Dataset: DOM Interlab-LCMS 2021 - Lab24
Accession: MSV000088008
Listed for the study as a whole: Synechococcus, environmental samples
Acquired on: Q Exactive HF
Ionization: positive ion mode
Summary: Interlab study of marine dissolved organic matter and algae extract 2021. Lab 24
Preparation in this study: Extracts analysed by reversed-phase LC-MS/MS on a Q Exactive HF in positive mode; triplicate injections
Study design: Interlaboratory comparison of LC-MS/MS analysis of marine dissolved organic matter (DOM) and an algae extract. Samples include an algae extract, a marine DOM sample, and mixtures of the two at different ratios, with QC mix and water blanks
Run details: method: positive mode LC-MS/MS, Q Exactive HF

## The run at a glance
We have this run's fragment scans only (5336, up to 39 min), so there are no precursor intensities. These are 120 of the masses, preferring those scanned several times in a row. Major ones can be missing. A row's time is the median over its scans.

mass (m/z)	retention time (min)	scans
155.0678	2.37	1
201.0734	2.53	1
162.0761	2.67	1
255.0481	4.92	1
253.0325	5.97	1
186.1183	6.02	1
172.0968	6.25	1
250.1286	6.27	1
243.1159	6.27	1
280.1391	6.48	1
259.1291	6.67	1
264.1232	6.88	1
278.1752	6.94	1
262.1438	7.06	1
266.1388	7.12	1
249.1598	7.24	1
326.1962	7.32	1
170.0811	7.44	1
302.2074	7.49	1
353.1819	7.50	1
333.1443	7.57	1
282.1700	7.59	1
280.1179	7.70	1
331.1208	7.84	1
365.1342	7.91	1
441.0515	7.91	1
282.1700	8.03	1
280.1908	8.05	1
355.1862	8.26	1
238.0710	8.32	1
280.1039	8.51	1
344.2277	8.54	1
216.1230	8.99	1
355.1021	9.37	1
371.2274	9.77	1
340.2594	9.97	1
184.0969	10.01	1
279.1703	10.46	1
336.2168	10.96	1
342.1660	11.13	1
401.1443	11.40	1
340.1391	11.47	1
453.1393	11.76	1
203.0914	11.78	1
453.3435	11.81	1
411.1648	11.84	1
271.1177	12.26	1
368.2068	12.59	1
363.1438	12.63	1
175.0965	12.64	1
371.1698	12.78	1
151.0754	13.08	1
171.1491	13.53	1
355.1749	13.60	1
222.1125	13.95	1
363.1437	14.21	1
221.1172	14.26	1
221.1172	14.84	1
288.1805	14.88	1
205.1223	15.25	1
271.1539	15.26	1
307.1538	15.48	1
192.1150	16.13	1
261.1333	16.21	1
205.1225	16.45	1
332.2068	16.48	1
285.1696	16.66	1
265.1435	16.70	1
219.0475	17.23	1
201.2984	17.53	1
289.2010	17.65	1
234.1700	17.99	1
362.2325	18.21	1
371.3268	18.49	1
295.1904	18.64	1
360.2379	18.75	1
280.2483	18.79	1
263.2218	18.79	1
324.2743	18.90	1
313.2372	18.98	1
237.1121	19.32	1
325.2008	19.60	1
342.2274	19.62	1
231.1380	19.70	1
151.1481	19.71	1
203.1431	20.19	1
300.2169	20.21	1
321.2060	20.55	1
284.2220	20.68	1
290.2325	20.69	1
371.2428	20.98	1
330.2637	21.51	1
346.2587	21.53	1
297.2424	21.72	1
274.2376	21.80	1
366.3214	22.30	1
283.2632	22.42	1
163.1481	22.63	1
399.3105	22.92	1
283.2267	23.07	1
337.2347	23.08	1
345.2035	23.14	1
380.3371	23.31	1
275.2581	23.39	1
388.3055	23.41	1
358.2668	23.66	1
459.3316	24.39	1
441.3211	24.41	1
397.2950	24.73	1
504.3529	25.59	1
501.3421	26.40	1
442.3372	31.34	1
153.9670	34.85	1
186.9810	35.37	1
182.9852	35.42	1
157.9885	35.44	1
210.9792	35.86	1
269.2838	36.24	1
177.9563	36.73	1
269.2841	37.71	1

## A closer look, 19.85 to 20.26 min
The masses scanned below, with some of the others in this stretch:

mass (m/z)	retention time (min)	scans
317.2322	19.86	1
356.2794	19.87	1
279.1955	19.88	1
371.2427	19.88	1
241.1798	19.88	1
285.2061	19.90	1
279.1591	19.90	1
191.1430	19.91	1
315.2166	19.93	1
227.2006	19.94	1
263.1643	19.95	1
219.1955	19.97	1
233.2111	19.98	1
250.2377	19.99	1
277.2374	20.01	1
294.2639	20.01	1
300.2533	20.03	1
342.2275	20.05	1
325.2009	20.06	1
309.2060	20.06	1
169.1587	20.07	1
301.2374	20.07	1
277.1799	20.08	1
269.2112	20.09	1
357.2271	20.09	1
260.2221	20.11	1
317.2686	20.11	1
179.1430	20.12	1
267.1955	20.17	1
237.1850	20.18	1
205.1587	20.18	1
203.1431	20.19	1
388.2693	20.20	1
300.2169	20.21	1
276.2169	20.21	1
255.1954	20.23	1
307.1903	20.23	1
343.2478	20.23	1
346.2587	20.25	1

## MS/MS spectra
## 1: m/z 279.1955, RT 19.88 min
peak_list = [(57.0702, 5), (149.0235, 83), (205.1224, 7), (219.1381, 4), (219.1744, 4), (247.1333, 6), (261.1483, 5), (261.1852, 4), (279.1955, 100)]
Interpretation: Composition C17H27O3+; not identified further.

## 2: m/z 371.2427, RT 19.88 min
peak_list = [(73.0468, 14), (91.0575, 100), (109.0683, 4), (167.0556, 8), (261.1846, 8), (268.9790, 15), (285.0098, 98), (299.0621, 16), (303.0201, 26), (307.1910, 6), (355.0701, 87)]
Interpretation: Likely siloxane background ion. Confidence 0.95.

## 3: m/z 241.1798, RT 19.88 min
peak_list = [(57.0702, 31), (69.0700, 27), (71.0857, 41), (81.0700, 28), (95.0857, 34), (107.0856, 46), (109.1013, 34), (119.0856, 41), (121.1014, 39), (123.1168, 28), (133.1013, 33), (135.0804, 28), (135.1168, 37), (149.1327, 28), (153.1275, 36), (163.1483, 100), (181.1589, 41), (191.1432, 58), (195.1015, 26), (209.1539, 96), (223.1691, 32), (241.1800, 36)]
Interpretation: Likely formula C14H24O3 ([M+H]+, ion C14H25O3+). Confidence 0.84.
Peak formulas, by exact mass: 57.0702 C4H9+ loss of C10H16O3 | 69.0700 C5H9+ loss of C9H16O3 | 71.0857 C5H11+ loss of C9H14O3 | 81.0700 C6H9+ loss of C8H16O3 | 95.0857 C7H11+ loss of C7H14O3 | 107.0856 C8H11+ loss of C6H14O3 | 109.1013 C8H13+ loss of C6H12O3 | 119.0856 C9H11+ | 121.1014 C9H13+ loss of C5H12O3 | 123.1168 C9H15+ loss of C5H10O3 | 135.1168 C10H15+ loss of C4H10O3 | 149.1327 C11H17+ loss of C3H8O3 | 153.1275 C10H17O+ loss of C4H8O2 | 163.1483 C12H19+ loss of C2H6O3 | 181.1589 C12H21O+ loss of C2H4O2 | 191.1432 C13H19O+ | 209.1539 C13H21O2+ loss of CH4O | 223.1691 C14H23O2+ loss of H2O | 241.1800 precursor

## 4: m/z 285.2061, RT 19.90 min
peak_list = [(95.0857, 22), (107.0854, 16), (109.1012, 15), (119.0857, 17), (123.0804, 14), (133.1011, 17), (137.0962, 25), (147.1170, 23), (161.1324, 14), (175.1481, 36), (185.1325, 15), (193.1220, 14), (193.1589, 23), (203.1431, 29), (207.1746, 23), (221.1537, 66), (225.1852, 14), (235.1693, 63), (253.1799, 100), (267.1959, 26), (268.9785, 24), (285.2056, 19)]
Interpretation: Composition C16H29O4+; not identified further. Confidence 1.00.
Peak formulas, by exact mass: 95.0857 C7H11+ loss of C9H18O4 | 107.0854 C8H11+ loss of C8H18O4 | 109.1012 C8H13+ loss of C8H16O4 | 119.0857 C9H11+ | 123.0804 C8H11O+ loss of C8H18O3 | 133.1011 C10H13+ | 137.0962 C9H13O+ loss of C7H16O3 | 147.1170 C11H15+ | 175.1481 C13H19+ | 185.1325 C14H17+ | 193.1589 C13H21O+ loss of C3H8O3 | 203.1431 C14H19O+ | 207.1746 C14H23O+ loss of C2H6O3 | 221.1537 C14H21O2+ | 225.1852 C14H25O2+ loss of C2H4O2 | 235.1693 C15H23O2+ | 253.1799 C15H25O3+ loss of CH4O | 267.1959 C16H27O3+ loss of H2O | 285.2056 precursor

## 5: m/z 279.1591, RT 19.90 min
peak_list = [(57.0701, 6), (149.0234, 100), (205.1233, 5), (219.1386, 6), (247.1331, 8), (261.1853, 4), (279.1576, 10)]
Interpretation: Likely formula C16H22O4 ([M+H]+, ion C16H23O4+). Confidence 1.00. Likely class: Benzene and substituted derivatives.
Peak formulas, by exact mass: 57.0701 C4H9+ | 149.0234 C8H5O3+ loss of C8H18O | 205.1233 C13H17O2+ loss of C3H6O2 | 219.1386 C14H19O2+ loss of C2H4O2 | 247.1331 C15H19O3+ loss of CH4O | 279.1576 precursor

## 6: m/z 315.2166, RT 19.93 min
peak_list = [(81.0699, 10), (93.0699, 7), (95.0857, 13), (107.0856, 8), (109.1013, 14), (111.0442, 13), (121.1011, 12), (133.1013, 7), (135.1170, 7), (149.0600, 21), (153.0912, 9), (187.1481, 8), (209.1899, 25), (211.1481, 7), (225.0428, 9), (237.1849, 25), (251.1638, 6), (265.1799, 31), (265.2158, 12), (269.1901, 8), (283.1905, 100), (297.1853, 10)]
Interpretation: Likely formula C17H30O5 ([M+H]+, ion C17H31O5+). Confidence 0.90.
Peak formulas, by exact mass: 81.0699 C6H9+ | 93.0699 C7H9+ | 95.0857 C7H11+ | 107.0856 C8H11+ | 109.1013 C8H13+ | 111.0442 C6H7O2+ | 121.1011 C9H13+ loss of C8H18O5 | 133.1013 C10H13+ | 135.1170 C10H15+ loss of C7H16O5 | 149.0600 C9H9O2+ | 153.0912 C9H13O2+ loss of C8H18O3 | 187.1481 C14H19+ | 209.1899 C14H25O+ loss of C3H6O4 | 211.1481 C16H19+ | 237.1849 C15H25O2+ loss of C2H6O3 | 251.1638 C15H23O3+ | 265.1799 C16H25O3+ | 283.1905 C16H27O4+ loss of CH4O

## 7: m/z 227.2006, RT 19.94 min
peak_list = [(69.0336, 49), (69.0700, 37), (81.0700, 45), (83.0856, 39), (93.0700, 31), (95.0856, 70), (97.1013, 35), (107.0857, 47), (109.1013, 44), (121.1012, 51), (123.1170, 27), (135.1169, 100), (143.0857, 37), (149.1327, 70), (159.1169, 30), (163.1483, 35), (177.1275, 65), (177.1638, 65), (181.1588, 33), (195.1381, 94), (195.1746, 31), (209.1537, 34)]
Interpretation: Composition C14H27O2+; not identified further. Confidence 1.00.
Peak formulas, by exact mass: 69.0336 C4H5O+ loss of C10H22O | 69.0700 C5H9+ loss of C9H18O2 | 81.0700 C6H9+ loss of C8H18O2 | 83.0856 C6H11+ loss of C8H16O2 | 93.0700 C7H9+ | 95.0856 C7H11+ loss of C7H16O2 | 97.1013 C7H13+ loss of C7H14O2 | 107.0857 C8H11+ | 109.1013 C8H13+ loss of C6H14O2 | 121.1012 C9H13+ | 123.1170 C9H15+ loss of C5H12O2 | 149.1327 C11H17+ | 163.1483 C12H19+ | 177.1638 C13H21+ | 181.1588 C12H21O+ loss of C2H6O | 195.1746 C13H23O+ loss of CH4O

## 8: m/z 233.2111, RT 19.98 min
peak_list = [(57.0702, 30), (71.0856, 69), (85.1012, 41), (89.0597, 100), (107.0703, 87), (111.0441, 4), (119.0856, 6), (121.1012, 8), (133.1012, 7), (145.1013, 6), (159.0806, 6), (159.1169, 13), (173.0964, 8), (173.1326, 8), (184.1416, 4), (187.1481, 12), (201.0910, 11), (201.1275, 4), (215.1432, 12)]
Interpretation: Likely formula C13H28O3 ([M+H]+, ion C13H29O3+). Confidence 0.98. Likely class: Organooxygen compounds.
Peak formulas, by exact mass: 57.0702 C4H9+ loss of C9H20O3 | 71.0856 C5H11+ loss of C8H18O3 | 85.1012 C6H13+ loss of C7H16O3 | 107.0703 C4H11O3+ loss of C9H18 | 121.1012 C9H13+
Candidates for C13H28O3 [M+H]+, with the chance of each: 2-(2-nonoxyethoxy)ethanol, CCCCCCCCCOCCOCCO: 33% | 2-[2-(7-methyloctoxy)ethoxy]ethanol, CC(C)CCCCCCOCCOCCO: 3% | something else: 64%

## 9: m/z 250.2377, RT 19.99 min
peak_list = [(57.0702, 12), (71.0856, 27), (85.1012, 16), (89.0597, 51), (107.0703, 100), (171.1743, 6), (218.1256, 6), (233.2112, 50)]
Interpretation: Comes out with scan 8, and together they fit one molecule, C13H28O3, as [M+H]+ there and [M+NH4]+ here. That would make the ion C13H32NO3+.
Peak formulas, by exact mass: 57.0702 C4H9+ | 71.0856 C5H11+ | 85.1012 C6H13+ | 107.0703 C4H11O3+ loss of C9H21N | 171.1743 C11H23O+ | 233.2112 C13H29O3+ loss of NH3
Candidates for C13H28O3 [M+NH4]+, with the chance of each: 2-(2-nonoxyethoxy)ethanol, CCCCCCCCCOCCOCCO: 41% | 2-[2-(7-methyloctoxy)ethoxy]ethanol, CC(C)CCCCCCOCCOCCO: 9% | 2-[2-(6-methyloctoxy)ethoxy]ethanol, CCC(C)CCCCCOCCOCCO: 4% | something else: 46%

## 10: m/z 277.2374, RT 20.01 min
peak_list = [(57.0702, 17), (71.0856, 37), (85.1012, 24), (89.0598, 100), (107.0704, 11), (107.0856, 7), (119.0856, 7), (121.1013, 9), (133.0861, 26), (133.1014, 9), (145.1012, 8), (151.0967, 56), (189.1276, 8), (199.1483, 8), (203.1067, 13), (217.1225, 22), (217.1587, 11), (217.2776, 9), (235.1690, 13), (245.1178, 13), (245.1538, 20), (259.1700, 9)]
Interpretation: Tentatively 2-[2-(2-nonoxyethoxy)ethoxy]ethanol, CCCCCCCCCOCCOCCOCCO or a related isomer (C15H32O4, [M+H]+). Confidence 0.50.
Peak formulas, by exact mass: 57.0702 C4H9+ | 71.0856 C5H11+ | 85.1012 C6H13+ loss of C9H20O4 | 107.0704 C4H11O3+ loss of C11H22O | 107.0856 C8H11+ | 119.0856 C9H11+ | 121.1013 C9H13+ | 133.1014 C10H13+ | 151.0967 C6H15O4+ loss of C9H18
Candidates for C15H32O4 [M+H]+, with the chance of each: 2-[2-(2-nonoxyethoxy)ethoxy]ethanol, CCCCCCCCCOCCOCCOCCO: 25% | something else: 75%

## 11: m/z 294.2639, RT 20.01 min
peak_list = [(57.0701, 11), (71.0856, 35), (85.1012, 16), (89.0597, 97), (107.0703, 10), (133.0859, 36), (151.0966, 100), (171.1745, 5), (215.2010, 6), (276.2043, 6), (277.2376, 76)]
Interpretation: Elutes with scan 10, and the two masses fit one molecule, C15H32O4, as [M+H]+ there and [M+NH4]+ here. So this ion is probably C15H36NO4+.
Peak formulas, by exact mass: 57.0701 C4H9+ | 71.0856 C5H11+ | 85.1012 C6H13+ | 107.0703 C4H11O3+ loss of C11H25NO | 151.0966 C6H15O4+ loss of C9H21N | 215.2010 C13H27O2+ | 277.2376 C15H33O4+ loss of NH3
Candidates for C15H32O4 [M+NH4]+, with the chance of each: 2-[2-(2-nonoxyethoxy)ethoxy]ethanol, CCCCCCCCCOCCOCCOCCO: 43% | 2-[2-[2-(6-methyloctoxy)ethoxy]ethoxy]ethanol, CCC(C)CCCCCOCCOCCOCCO: 3% | something else: 54%

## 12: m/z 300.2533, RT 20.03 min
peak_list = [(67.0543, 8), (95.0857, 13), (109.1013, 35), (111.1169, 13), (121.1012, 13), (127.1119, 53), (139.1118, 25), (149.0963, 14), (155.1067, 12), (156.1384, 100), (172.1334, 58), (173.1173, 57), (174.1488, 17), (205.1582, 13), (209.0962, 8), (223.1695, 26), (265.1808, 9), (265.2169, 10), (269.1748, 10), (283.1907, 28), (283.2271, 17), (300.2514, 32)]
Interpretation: Composition C17H34NO3+; not identified further. Confidence 0.99.
Peak formulas, by exact mass: 67.0543 C5H7+ | 95.0857 C7H11+ | 109.1013 C8H13+ loss of C9H21NO3 | 111.1169 C8H15+ loss of C9H19NO3 | 121.1012 C9H13+ | 127.1119 C8H15O+ loss of C9H19NO2 | 139.1118 C9H15O+ loss of C8H19NO2 | 149.0963 C10H13O+ | 155.1067 C9H15O2+ loss of C8H19NO | 156.1384 C9H18NO+ loss of C8H16O2 | 172.1334 C9H18NO2+ loss of C8H16O | 173.1173 C9H17O3+ loss of C8H17N | 174.1488 C9H20NO2+ loss of C8H14O | 205.1582 C14H21O+ | 223.1695 C14H23O2+ | 265.2169 C17H29O2+ loss of H2O + NH3 | 283.2271 C17H31O3+ loss of NH3 | 300.2514 precursor

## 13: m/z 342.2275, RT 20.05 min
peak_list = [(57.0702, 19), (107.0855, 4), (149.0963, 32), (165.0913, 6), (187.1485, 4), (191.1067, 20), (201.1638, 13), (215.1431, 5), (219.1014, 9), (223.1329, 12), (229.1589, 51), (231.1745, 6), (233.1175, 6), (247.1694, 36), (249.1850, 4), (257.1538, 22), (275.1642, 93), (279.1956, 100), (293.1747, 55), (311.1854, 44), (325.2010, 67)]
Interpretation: Likely formula C18H28O5 ([M+NH4]+, ion C18H32NO5+). Confidence 0.99.
Peak formulas, by exact mass: 57.0702 C4H9+ | 107.0855 C8H11+ | 149.0963 C10H13O+ loss of C8H19NO4 | 165.0913 C10H13O2+ loss of C8H19NO3 | 187.1485 C14H19+ | 201.1638 C15H21+ | 215.1431 C15H19O+ | 223.1329 C13H19O3+ loss of C5H13NO2 | 229.1589 C16H21O+ | 231.1745 C16H23O+ | 247.1694 C16H23O2+ | 249.1850 C16H25O2+ loss of C2H7NO3 | 257.1538 C17H21O2+ | 275.1642 C17H23O3+ | 279.1956 C17H27O3+ loss of CH5NO2 | 293.1747 C17H25O4+ | 311.1854 C17H27O5+ loss of CH5N | 325.2010 C18H29O5+ loss of NH3

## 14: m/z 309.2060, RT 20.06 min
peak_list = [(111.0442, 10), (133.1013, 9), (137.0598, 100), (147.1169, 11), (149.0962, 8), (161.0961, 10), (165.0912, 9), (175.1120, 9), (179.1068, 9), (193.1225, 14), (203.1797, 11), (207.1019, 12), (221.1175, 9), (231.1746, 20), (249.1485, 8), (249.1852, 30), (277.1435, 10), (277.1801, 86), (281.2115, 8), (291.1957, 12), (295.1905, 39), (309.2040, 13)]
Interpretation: Composition C18H29O4+; not identified further. Confidence 0.98.
Peak formulas, by exact mass: 111.0442 C6H7O2+ loss of C12H22O2 | 133.1013 C10H13+ loss of C8H16O4 | 137.0598 C8H9O2+ loss of C10H20O2 | 147.1169 C11H15+ loss of C7H14O4 | 149.0962 C10H13O+ loss of C8H16O3 | 161.0961 C11H13O+ loss of C7H16O3 | 165.0912 C10H13O2+ loss of C8H16O2 | 175.1120 C12H15O+ loss of C6H14O3 | 179.1068 C11H15O2+ loss of C7H14O2 | 193.1225 C12H17O2+ loss of C6H12O2 | 203.1797 C15H23+ loss of C3H6O4 | 207.1019 C12H15O3+ loss of C6H14O | 221.1175 C13H17O3+ loss of C5H12O | 231.1746 C16H23O+ loss of C2H6O3 | 249.1485 C15H21O3+ loss of C3H8O | 249.1852 C16H25O2+ loss of C2H4O2 | 277.1801 C17H25O3+ loss of CH4O | 281.2115 C17H29O3+ loss of CO | 291.1957 C18H27O3+ loss of H2O | 295.1905 C17H27O4+ loss of CH2 | 309.2040 precursor

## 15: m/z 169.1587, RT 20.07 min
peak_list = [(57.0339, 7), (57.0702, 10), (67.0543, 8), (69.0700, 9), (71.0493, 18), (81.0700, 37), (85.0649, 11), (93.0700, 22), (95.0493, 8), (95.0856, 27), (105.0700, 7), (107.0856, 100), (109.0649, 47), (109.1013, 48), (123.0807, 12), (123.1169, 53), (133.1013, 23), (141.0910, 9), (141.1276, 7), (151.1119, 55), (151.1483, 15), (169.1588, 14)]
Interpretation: Likely formula C11H20O ([M+H]+, ion C11H21O+). Confidence 0.90.
Peak formulas, by exact mass: 57.0339 C3H5O+ loss of C8H16 | 57.0702 C4H9+ loss of C7H12O | 67.0543 C5H7+ loss of C6H14O | 69.0700 C5H9+ loss of C6H12O | 71.0493 C4H7O+ loss of C7H14 | 81.0700 C6H9+ loss of C5H12O | 85.0649 C5H9O+ loss of C6H12 | 95.0856 C7H11+ loss of C4H10O | 107.0856 C8H11+ | 109.1013 C8H13+ loss of C3H8O | 123.1169 C9H15+ loss of C2H6O | 141.1276 C9H17O+ loss of C2H4 | 151.1483 C11H19+ loss of H2O | 169.1588 precursor

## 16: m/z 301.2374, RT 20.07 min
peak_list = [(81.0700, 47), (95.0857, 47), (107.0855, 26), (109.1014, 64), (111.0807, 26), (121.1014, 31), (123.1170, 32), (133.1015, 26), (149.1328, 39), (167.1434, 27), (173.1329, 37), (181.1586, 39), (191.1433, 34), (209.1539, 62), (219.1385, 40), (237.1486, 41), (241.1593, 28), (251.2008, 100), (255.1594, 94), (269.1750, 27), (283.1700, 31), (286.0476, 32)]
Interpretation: Likely formula C17H32O4 ([M+H]+, ion C17H33O4+). This scan alone may not settle the call. Confidence 0.83.
Peak formulas, by exact mass: 81.0700 C6H9+ | 95.0857 C7H11+ | 107.0855 C8H11+ | 109.1014 C8H13+ loss of C9H20O4 | 111.0807 C7H11O+ loss of C10H22O3 | 121.1014 C9H13+ | 123.1170 C9H15+ loss of C8H18O4 | 133.1015 C10H13+ | 149.1328 C11H17+ | 167.1434 C11H19O+ loss of C6H14O3 | 181.1586 C12H21O+ loss of C5H12O3 | 251.2008 C16H27O2+

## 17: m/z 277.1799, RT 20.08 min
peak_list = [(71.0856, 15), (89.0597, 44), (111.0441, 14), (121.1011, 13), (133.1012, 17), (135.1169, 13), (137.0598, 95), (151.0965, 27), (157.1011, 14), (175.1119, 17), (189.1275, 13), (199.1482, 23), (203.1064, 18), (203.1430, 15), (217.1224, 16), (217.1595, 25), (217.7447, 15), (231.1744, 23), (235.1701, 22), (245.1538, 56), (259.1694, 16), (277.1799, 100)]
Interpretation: Composition C17H25O3+; not identified further. Confidence 1.00.
Peak formulas, by exact mass: 71.0856 C5H11+ | 111.0441 C6H7O2+ loss of C11H18O | 121.1011 C9H13+ loss of C8H12O3 | 133.1012 C10H13+ loss of C7H12O3 | 135.1169 C10H15+ loss of C7H10O3 | 137.0598 C8H9O2+ loss of C9H16O | 157.1011 C12H13+ loss of C5H12O3 | 175.1119 C12H15O+ loss of C5H10O2 | 189.1275 C13H17O+ loss of C4H8O2 | 199.1482 C15H19+ loss of C2H6O3 | 203.1064 C13H15O2+ loss of C4H10O | 203.1430 C14H19O+ loss of C3H6O2 | 217.1224 C14H17O2+ loss of C3H8O | 217.1595 C15H21O+ loss of C2H4O2 | 231.1744 C16H23O+ loss of CH2O2 | 235.1701 C15H23O2+ loss of C2H2O | 245.1538 C16H21O2+ loss of CH4O | 259.1694 C17H23O2+ loss of H2O | 277.1799 precursor

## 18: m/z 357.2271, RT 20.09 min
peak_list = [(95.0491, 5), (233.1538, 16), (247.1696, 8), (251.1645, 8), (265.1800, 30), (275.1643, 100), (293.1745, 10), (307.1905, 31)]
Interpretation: Likely formula C19H32O6 ([M+H]+, ion C19H33O6+). Confidence 0.98.
Peak formulas, by exact mass: 95.0491 C6H7O+ | 247.1696 C16H23O2+ | 251.1645 C15H23O3+ loss of C4H10O3 | 265.1800 C16H25O3+ loss of C3H8O3 | 275.1643 C17H23O3+ | 293.1745 C17H25O4+ | 307.1905 C18H27O4+

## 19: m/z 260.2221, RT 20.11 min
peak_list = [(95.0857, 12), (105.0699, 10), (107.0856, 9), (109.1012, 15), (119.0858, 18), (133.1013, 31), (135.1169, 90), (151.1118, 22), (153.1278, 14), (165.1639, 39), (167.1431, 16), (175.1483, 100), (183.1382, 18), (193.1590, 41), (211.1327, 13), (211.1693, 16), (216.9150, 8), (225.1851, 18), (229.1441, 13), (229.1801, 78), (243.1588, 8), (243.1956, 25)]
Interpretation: Composition C14H30NO3+; not identified further. Confidence 1.00. Likely class: Fatty Acyls.
Peak formulas, by exact mass: 95.0857 C7H11+ | 105.0699 C8H9+ | 107.0856 C8H11+ | 109.1012 C8H13+ | 119.0858 C9H11+ | 133.1013 C10H13+ | 135.1169 C10H15+ | 165.1639 C12H21+ | 167.1431 C11H19O+ | 175.1483 C13H19+ | 183.1382 C11H19O2+ | 193.1590 C13H21O+ | 211.1693 C13H23O2+ | 225.1851 C14H25O2+ loss of H2O + NH3 | 229.1801 C13H25O3+ loss of CH5N | 243.1956 C14H27O3+ loss of NH3

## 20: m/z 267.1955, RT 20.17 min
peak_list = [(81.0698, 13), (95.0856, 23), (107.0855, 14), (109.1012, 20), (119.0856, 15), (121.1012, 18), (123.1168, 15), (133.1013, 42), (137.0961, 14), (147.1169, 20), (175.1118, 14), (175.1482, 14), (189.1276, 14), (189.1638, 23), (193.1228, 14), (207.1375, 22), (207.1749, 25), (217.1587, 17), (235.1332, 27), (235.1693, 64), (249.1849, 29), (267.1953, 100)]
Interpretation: Composition C16H27O3+; not identified further. Confidence 1.00.
Peak formulas, by exact mass: 81.0698 C6H9+ loss of C10H18O3 | 95.0856 C7H11+ loss of C9H16O3 | 107.0855 C8H11+ loss of C8H16O3 | 109.1012 C8H13+ loss of C8H14O3 | 119.0856 C9H11+ loss of C7H16O3 | 121.1012 C9H13+ loss of C7H14O3 | 123.1168 C9H15+ loss of C7H12O3 | 133.1013 C10H13+ loss of C6H14O3 | 137.0961 C9H13O+ loss of C7H14O2 | 147.1169 C11H15+ loss of C5H12O3 | 175.1482 C13H19+ loss of C3H8O3 | 189.1276 C13H17O+ | 189.1638 C14H21+ loss of C2H6O3 | 193.1228 C12H17O2+ loss of C4H10O | 207.1375 C13H19O2+ loss of C3H8O | 207.1749 C14H23O+ loss of C2H4O2 | 217.1587 C15H21O+ | 235.1693 C15H23O2+ loss of CH4O | 249.1849 C16H25O2+ loss of H2O | 267.1953 precursor

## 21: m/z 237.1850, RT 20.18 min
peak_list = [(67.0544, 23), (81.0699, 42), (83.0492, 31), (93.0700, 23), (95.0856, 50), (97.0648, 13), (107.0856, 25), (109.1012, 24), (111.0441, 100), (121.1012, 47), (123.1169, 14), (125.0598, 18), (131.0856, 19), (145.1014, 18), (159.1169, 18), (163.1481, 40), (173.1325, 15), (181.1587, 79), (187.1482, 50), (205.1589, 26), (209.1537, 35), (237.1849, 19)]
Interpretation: Composition C15H25O2+; not identified further. Confidence 1.00.
Peak formulas, by exact mass: 67.0544 C5H7+ loss of C10H18O2 | 81.0699 C6H9+ loss of C9H16O2 | 83.0492 C5H7O+ loss of C10H18O | 93.0700 C7H9+ loss of C8H16O2 | 95.0856 C7H11+ loss of C8H14O2 | 97.0648 C6H9O+ loss of C9H16O | 107.0856 C8H11+ loss of C7H14O2 | 109.1012 C8H13+ loss of C7H12O2 | 111.0441 C6H7O2+ loss of C9H18 | 121.1012 C9H13+ loss of C6H12O2 | 123.1169 C9H15+ loss of C6H10O2 | 125.0598 C7H9O2+ loss of C8H16 | 159.1169 C12H15+ | 163.1481 C12H19+ loss of C3H6O2 | 173.1325 C13H17+ | 181.1587 C12H21O+ loss of C3H4O | 187.1482 C14H19+ | 205.1589 C14H21O+ loss of CH4O | 209.1537 C13H21O2+ loss of C2H4 | 237.1849 precursor

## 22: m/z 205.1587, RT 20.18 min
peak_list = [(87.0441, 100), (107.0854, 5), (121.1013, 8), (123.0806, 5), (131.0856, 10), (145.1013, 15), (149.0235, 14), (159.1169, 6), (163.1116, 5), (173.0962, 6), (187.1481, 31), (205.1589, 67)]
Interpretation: Composition C14H21O+; not identified further.

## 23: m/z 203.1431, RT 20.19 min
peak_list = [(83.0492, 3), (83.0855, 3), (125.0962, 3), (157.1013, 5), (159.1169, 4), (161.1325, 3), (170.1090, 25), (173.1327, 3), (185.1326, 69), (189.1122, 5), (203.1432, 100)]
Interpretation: Composition C14H19O+; not identified further. Confidence 1.00.
Peak formulas, by exact mass: 83.0492 C5H7O+ loss of C9H12 | 83.0855 C6H11+ loss of C8H8O | 125.0962 C8H13O+ loss of C6H6 | 157.1013 C12H13+ loss of C2H6O | 159.1169 C12H15+ loss of C2H4O | 161.1325 C12H17+ loss of C2H2O | 170.1090 C13H14+• | 173.1327 C13H17+ loss of CH2O | 185.1326 C14H17+ loss of H2O | 203.1432 precursor

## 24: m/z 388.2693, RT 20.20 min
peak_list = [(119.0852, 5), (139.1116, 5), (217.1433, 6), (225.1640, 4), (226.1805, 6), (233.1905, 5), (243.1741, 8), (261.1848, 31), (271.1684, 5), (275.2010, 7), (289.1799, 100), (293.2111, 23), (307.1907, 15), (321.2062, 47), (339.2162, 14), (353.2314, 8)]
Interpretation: Composition C20H38NO6+; not identified further. Confidence 1.00.
Peak formulas, by exact mass: 119.0852 C9H11+ | 139.1116 C9H15O+ | 217.1433 C11H21O4+ loss of C9H17NO2 | 225.1640 C17H21+ | 226.1805 C13H24NO2+ loss of C7H14O4 | 243.1741 C17H23O+ | 261.1848 C17H25O2+ | 275.2010 C18H27O2+ | 289.1799 C18H25O3+ | 293.2111 C18H29O3+ | 307.1907 C18H27O4+ | 321.2062 C19H29O4+ | 339.2162 C19H31O5+

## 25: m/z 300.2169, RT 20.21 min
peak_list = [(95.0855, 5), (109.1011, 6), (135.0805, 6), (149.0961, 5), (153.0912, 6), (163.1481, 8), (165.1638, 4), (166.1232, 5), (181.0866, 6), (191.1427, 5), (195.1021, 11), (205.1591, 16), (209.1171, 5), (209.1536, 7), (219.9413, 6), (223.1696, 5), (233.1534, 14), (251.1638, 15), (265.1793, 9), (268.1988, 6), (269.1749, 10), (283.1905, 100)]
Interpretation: Composition C16H30NO4+; not identified further. Confidence 1.00.
Peak formulas, by exact mass: 95.0855 C7H11+ | 109.1011 C8H13+ loss of C8H17NO4 | 135.0805 C9H11O+ | 149.0961 C10H13O+ | 153.0912 C9H13O2+ loss of C7H17NO2 | 163.1481 C12H19+ loss of C4H11NO4 | 165.1638 C12H21+ loss of C4H9NO4 | 166.1232 C10H16NO+ loss of C6H14O3 | 191.1427 C13H19O+ | 205.1591 C14H21O+ | 209.1536 C13H21O2+ loss of C3H9NO2 | 223.1696 C14H23O2+ loss of C2H7NO2 | 233.1534 C15H21O2+ | 251.1638 C15H23O3+ | 265.1793 C16H25O3+ loss of H2O + NH3 | 269.1749 C15H25O4+ loss of CH5N | 283.1905 C16H27O4+ loss of NH3

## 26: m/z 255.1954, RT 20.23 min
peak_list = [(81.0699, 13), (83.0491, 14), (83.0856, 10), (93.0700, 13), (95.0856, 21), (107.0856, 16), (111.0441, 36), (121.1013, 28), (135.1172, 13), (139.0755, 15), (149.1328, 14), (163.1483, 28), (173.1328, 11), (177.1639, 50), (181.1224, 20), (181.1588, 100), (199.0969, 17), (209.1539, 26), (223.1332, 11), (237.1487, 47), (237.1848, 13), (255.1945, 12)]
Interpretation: Composition C15H27O3+; not identified further. Confidence 0.98.
Peak formulas, by exact mass: 81.0699 C6H9+ loss of C9H18O3 | 83.0491 C5H7O+ loss of C10H20O2 | 83.0856 C6H11+ loss of C9H16O3 | 93.0700 C7H9+ loss of C8H18O3 | 95.0856 C7H11+ loss of C8H16O3 | 107.0856 C8H11+ loss of C7H16O3 | 111.0441 C6H7O2+ loss of C9H20O | 121.1013 C9H13+ loss of C6H14O3 | 135.1172 C10H15+ loss of C5H12O3 | 139.0755 C8H11O2+ loss of C7H16O | 149.1328 C11H17+ loss of C4H10O3 | 163.1483 C12H19+ loss of C3H8O3 | 173.1328 C13H17+ | 177.1639 C13H21+ loss of C2H6O3 | 181.1224 C11H17O2+ loss of C4H10O | 181.1588 C12H21O+ loss of C3H6O2 | 209.1539 C13H21O2+ loss of C2H6O | 237.1848 C15H25O2+ loss of H2O | 255.1945 precursor

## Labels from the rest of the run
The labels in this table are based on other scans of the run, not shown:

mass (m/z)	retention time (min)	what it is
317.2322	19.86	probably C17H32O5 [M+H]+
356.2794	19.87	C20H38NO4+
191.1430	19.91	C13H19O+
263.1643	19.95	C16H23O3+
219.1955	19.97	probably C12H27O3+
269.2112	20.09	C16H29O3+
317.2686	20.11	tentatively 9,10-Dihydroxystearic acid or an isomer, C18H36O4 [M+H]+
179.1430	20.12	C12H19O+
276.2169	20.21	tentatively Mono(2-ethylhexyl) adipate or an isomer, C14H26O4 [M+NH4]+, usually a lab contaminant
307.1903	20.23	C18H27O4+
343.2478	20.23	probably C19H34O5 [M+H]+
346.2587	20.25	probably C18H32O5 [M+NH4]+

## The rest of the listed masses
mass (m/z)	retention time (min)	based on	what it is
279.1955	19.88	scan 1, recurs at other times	probably C17H27O3+ (perhaps background, or a peak's tail)
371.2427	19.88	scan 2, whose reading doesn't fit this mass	not assigned
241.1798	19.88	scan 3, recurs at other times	probably C14H24O3 [M+H]+ (perhaps background, or a peak's tail)
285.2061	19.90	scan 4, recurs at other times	C16H29O4+ (perhaps background, or a peak's tail)
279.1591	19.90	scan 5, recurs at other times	probably C16H22O4 [M+H]+ (perhaps background, or a peak's tail)
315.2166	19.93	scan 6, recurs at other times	probably C17H30O5 [M+H]+ (perhaps background, or a peak's tail)
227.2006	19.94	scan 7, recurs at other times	C14H27O2+ (perhaps background, or a peak's tail)
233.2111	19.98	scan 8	probably C13H28O3 [M+H]+
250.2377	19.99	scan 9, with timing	probably [M+NH4]+ of the molecule that gives 233.2111 (C13H28O3)
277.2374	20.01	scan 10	tentatively 2-[2-(2-nonoxyethoxy)ethoxy]ethanol or an isomer, C15H32O4 [M+H]+, usually a lab contaminant
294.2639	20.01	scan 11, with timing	probably [M+NH4]+ of the molecule that gives 277.2374 (tentatively 2-[2-(2-nonoxyethoxy)ethoxy]ethanol or an isomer), usually a lab contaminant
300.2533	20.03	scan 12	C17H34NO3+
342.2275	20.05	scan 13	probably C18H28O5 [M+NH4]+
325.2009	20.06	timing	probably [M+H]+ of the molecule that gives 342.2275 (C18H28O5)
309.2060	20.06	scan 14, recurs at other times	C18H29O4+ (perhaps background, or a peak's tail)
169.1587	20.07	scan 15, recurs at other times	probably C11H20O [M+H]+ (perhaps background, or a peak's tail)
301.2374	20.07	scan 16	probably C17H32O4 [M+H]+
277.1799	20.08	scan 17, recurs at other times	C17H25O3+ (perhaps background, or a peak's tail)
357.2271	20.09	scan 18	probably C19H32O6 [M+H]+
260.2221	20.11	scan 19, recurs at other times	C14H30NO3+ (perhaps background, or a peak's tail)
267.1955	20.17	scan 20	C16H27O3+
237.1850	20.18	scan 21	C15H25O2+
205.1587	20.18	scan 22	probably C14H21O+
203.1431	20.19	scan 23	C14H19O+
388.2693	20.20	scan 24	C20H38NO6+
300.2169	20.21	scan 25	C16H30NO4+, in a PEG-type series, so probably a contaminant
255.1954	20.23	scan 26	C15H27O3+

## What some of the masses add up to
- At 19.98 min, 2 masses probably come from one molecule, C13H28O3: 233.2111 [M+H]+ and 250.2377 [M+NH4]+.
- At 20.01 min, 2 masses probably come from one molecule, tentatively 2-[2-(2-nonoxyethoxy)ethoxy]ethanol or an isomer (C15H32O4), usually a lab contaminant: 277.2374 [M+H]+ and 294.2639 [M+NH4]+.
- At 20.05 min, 2 masses probably come from one molecule, C18H28O5: 342.2275 [M+NH4]+ and 325.2009 [M+H]+.